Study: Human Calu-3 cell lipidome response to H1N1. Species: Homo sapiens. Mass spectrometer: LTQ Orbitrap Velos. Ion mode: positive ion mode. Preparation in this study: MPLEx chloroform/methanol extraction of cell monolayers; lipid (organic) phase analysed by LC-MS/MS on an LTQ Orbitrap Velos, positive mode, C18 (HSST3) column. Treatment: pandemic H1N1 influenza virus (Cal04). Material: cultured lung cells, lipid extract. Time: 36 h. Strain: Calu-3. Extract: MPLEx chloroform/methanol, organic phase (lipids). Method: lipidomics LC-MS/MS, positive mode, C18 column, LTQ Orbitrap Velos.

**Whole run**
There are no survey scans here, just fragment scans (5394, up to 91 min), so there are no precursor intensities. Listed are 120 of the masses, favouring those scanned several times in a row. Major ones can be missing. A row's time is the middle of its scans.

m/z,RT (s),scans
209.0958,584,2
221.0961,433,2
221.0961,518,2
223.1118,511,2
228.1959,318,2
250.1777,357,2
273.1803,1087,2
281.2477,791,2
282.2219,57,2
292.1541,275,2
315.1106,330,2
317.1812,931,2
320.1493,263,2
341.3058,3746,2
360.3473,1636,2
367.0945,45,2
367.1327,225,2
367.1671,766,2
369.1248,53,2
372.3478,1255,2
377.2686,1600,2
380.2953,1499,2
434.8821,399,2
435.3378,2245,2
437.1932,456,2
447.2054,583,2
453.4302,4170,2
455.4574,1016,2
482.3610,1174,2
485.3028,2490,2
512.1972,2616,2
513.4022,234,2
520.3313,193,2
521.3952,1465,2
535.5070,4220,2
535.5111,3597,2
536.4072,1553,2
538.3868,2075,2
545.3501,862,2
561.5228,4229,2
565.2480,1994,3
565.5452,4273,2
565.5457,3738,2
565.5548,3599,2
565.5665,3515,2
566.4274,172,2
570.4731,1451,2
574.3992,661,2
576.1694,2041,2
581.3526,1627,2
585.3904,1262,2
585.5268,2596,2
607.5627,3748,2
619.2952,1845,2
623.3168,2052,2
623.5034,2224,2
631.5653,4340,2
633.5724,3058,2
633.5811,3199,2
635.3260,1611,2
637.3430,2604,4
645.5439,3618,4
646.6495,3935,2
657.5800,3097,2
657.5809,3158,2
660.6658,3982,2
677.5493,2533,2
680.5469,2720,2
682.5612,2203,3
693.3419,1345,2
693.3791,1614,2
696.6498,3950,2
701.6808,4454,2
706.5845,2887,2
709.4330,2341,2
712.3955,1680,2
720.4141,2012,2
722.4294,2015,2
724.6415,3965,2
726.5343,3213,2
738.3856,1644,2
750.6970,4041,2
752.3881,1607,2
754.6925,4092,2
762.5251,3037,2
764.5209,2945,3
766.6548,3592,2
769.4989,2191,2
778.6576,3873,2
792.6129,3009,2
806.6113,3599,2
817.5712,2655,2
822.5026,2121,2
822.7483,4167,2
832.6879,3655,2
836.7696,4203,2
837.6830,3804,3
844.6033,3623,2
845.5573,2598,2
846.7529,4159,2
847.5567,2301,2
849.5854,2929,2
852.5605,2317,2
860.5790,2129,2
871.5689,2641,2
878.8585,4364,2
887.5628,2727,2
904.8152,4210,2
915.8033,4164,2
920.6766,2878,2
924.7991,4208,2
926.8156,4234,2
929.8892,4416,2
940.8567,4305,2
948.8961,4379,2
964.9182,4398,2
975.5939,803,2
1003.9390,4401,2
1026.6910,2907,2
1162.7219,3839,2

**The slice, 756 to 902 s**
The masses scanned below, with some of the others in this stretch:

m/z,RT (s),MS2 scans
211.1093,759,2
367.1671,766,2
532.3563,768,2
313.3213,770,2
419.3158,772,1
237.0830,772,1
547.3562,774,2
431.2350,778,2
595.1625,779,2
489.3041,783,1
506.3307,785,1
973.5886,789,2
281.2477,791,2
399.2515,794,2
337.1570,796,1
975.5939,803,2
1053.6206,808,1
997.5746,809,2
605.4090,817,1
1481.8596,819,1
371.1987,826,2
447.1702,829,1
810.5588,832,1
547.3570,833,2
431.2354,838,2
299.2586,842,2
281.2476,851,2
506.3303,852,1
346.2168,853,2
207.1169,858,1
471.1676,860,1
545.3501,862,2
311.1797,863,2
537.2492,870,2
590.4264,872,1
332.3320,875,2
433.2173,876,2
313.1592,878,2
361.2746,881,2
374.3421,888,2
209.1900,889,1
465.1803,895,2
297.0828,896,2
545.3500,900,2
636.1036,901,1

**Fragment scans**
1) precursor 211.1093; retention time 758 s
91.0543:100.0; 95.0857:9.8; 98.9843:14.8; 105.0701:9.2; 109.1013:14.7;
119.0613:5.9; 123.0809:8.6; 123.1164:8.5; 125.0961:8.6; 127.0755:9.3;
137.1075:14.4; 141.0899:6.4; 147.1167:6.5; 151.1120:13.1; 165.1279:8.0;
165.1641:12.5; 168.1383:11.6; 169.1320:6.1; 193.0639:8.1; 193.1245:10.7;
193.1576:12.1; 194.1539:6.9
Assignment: Tentative composition C8H20O4P+. The call may need more than this one scan. (p = 0.73).
Fragment ions:
91.0543 C7H7+
95.0857 C7H11+
98.9843 H4O4P+ (C8H16 lost)
105.0701 C8H9+
109.1013 C8H13+
123.0809 C8H11O+
125.0961 C8H13O+

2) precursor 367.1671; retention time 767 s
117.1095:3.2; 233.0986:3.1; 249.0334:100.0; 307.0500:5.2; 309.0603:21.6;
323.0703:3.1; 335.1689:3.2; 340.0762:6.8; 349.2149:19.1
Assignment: Tentative composition C24H24NaO2+. This ion alone may not settle the call. Much of the strong signal is not assigned to this ion.

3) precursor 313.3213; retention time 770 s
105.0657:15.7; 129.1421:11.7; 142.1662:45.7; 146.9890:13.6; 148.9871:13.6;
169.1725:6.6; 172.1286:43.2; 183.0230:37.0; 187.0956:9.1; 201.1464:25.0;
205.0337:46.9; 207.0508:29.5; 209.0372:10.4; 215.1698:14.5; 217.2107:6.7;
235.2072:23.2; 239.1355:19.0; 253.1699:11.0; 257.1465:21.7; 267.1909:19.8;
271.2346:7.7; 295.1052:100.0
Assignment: Composition C19H41N2O+; not identified further. This scan alone may not settle the call. Much of the strong signal is not assigned to this ion.

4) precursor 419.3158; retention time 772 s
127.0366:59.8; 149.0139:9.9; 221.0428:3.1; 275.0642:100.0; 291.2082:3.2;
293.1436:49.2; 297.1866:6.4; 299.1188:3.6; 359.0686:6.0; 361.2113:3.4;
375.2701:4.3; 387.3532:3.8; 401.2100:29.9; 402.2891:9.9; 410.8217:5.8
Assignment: Tentative composition C26H43O4+. This scan alone may not settle the call. Much of the strong signal is not assigned to this ion.

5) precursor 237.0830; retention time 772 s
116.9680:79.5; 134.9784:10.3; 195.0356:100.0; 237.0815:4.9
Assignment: Likely inorganic or metal-containing ion. (p = 0.93)

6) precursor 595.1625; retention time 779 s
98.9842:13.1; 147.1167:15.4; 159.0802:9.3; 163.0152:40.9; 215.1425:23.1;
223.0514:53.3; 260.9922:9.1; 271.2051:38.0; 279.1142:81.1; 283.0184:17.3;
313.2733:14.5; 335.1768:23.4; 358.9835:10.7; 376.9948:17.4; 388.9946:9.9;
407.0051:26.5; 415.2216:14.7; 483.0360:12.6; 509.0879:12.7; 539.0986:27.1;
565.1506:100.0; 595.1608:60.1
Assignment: Mass differences fit CH2O to 565.1506, C4H8 to 539.0986. By mass alone: 147.1167 C11H15+.

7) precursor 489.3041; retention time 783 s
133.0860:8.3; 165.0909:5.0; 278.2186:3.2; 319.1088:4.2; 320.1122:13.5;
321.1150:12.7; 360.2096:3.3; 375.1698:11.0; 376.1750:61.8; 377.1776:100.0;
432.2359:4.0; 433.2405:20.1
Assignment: Tentative composition C29H44O4P+. The selected precursor is its M+2 isotope peak.

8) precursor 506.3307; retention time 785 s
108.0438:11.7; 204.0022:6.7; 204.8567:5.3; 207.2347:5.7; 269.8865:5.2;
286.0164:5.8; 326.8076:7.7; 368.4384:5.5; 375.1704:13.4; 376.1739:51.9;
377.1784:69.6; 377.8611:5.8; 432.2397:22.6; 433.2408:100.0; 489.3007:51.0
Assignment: Candidate ion formulas, none certain: C25H48NO9+ 0.67. The first would be C25H44O9 as [M+NH4]+. If C25H48NO9+: assigned ions: 433.2408 C21H37O9+, 377.1784 C17H29O9+.

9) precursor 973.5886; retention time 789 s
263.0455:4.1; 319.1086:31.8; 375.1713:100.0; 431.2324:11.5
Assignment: Tentative composition C58H87O8P2+. (p = 0.83)

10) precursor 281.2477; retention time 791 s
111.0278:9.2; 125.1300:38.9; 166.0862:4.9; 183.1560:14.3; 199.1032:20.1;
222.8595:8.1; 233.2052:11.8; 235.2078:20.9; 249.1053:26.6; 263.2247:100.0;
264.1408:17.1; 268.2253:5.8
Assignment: Composition C18H33O2+; not identified further. This scan alone may not settle the call. Much of the strong signal is not assigned to this ion.

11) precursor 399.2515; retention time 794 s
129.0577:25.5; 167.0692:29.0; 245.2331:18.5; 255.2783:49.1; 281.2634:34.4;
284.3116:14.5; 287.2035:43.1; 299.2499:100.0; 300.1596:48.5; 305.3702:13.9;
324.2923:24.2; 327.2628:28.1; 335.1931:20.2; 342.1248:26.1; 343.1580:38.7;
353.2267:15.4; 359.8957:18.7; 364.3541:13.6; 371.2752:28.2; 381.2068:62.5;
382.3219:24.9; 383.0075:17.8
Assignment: Composition C18H40O7P+; not identified further. This scan alone may not settle the call. Much of the strong signal is not assigned to this ion.

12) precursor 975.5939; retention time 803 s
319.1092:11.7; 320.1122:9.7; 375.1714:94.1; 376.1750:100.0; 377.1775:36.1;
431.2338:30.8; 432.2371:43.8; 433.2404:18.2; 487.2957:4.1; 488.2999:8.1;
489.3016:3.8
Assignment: Tentative composition C58H87O8P2+. The selected precursor is its M+2 isotope peak. (p = 0.79)

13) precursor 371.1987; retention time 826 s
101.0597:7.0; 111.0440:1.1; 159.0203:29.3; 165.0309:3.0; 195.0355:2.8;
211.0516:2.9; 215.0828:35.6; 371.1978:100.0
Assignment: Likely metal adduct ion. (p = 0.51)

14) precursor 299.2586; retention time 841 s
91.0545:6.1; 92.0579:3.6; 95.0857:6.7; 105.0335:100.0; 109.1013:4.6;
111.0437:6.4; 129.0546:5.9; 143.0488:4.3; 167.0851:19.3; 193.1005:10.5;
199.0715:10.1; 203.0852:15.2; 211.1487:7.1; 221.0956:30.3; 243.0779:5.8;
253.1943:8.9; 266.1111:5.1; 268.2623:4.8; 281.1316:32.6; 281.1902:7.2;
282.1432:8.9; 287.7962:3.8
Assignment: Tentative composition C18H35O3+. This ion alone may not settle the call.

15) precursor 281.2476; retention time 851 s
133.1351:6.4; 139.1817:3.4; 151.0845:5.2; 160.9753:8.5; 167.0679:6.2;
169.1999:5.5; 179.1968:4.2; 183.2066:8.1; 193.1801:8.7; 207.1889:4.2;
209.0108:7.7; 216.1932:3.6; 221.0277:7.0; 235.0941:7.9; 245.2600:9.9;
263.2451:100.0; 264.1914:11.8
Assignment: Composition C18H33O2+; not identified further. This scan alone may not settle the call. Much of the strong signal is not assigned to this ion.

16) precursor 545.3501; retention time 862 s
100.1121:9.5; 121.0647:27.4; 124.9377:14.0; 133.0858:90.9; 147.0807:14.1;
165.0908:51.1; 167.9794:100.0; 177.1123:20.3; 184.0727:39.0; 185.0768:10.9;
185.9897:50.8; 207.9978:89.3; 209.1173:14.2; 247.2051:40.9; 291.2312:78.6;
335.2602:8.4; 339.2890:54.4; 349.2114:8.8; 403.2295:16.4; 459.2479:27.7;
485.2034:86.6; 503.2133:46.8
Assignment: Tentative composition C31H50N2O4P+. This ion alone may not settle the call.

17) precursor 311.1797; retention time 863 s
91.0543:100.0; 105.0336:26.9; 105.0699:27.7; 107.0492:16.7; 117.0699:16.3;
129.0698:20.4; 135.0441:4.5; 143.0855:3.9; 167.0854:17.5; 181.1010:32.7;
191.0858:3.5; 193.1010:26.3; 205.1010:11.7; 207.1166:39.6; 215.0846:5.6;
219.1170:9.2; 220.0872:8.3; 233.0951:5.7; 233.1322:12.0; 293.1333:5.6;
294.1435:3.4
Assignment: Tentative composition C24H23+. (p = 0.50).
Fragment ions:
91.0543 C7H7+
105.0699 C8H9+
117.0699 C9H9+ (C15H14 lost)
129.0698 C10H9+ (C14H14 lost)
167.0854 C13H11+ (C11H12 lost)
181.1010 C14H13+ (C10H10 lost)
193.1010 C15H13+ (C9H10 lost)
205.1010 C16H13+ (C8H10 lost)
207.1166 C16H15+ (C8H8 lost)
215.0846 C17H11+ (C7H12 lost)
219.1170 C17H15+ (C7H8 lost)
233.1322 C18H17+ (C6H6 lost)

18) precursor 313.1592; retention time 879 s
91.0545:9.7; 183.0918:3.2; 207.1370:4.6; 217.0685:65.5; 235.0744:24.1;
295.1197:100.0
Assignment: Composition C23H21O+; not identified further. This scan alone may not settle the call. Much of the strong signal is not assigned to this ion.

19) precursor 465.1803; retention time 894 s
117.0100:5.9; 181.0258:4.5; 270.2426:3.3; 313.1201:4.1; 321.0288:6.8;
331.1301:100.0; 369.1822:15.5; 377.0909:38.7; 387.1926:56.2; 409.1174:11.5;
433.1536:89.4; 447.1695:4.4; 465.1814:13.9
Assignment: Mass differences fit CH4O to 433.1536, C4H8 to 409.1174.

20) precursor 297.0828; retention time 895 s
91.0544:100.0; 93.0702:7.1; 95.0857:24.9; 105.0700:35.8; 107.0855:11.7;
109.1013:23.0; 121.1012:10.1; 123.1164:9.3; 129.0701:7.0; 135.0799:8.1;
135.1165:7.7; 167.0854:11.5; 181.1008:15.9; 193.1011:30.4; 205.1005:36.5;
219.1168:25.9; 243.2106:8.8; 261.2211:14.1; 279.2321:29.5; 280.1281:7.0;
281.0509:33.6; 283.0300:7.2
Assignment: By mass alone: 129.0701 C10H9+, 107.0855 C8H11+, 105.0700 C8H9+, 95.0857 C7H11+, 93.0702 C7H9+, 91.0544 C7H7+. Commonly read as 91.0544 (benzyl or tropylium), though other structures fit.

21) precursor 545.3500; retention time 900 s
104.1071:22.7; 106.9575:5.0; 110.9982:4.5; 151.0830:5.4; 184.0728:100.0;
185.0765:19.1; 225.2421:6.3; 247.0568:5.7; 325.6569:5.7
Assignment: Tentative composition C31H50N2O4P+. This ion alone may not settle the call. (p = 0.69).
Fragment ions:
104.1071 C5H14NO+
184.0728 C5H15NO4P+

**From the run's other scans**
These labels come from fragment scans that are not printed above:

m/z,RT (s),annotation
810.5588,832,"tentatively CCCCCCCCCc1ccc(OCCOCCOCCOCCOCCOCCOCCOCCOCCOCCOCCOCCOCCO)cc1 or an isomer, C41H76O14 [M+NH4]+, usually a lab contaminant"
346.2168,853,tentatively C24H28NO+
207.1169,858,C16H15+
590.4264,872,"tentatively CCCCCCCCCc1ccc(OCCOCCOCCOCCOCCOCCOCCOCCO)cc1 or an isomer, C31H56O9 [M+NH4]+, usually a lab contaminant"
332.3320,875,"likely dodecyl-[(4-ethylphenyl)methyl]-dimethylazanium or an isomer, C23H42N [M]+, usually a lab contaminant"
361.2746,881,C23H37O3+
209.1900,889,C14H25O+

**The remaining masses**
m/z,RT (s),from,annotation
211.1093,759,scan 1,tentatively C8H20O4P+
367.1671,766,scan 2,tentatively C24H24NaO2+ (the spectrum may be mixed)
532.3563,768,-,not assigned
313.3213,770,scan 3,probably C19H41N2O+ (the spectrum may be mixed)
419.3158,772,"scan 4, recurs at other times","tentatively C26H43O4+ (the spectrum may be mixed) (perhaps background, or a peak's tail)"
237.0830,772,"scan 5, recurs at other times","probably an inorganic or metal-containing ion (perhaps background, or a peak's tail)"
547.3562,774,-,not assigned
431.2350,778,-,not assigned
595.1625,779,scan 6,not assigned
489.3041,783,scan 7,perhaps an isotope peak of C29H44O4P+
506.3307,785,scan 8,not assigned
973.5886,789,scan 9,tentatively C58H87O8P2+
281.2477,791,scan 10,probably C18H33O2+ (the spectrum may be mixed)
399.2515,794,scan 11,probably C18H40O7P+ (the spectrum may be mixed)
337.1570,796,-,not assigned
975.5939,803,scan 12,perhaps an isotope peak of C58H87O8P2+
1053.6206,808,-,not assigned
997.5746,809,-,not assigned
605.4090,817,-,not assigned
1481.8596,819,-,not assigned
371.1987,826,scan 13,probably a metal adduct ion
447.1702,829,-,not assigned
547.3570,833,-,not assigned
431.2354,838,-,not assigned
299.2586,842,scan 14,tentatively C18H35O3+
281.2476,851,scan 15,probably C18H33O2+ (the spectrum may be mixed)
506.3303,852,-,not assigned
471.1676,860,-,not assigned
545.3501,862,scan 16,tentatively C31H50N2O4P+
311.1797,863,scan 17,tentatively C24H23+
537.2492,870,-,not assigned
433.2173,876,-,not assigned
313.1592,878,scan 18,probably C23H21O+ (the spectrum may be mixed)
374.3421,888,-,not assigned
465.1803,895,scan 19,not assigned
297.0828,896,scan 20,not assigned
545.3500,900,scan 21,tentatively C31H50N2O4P+
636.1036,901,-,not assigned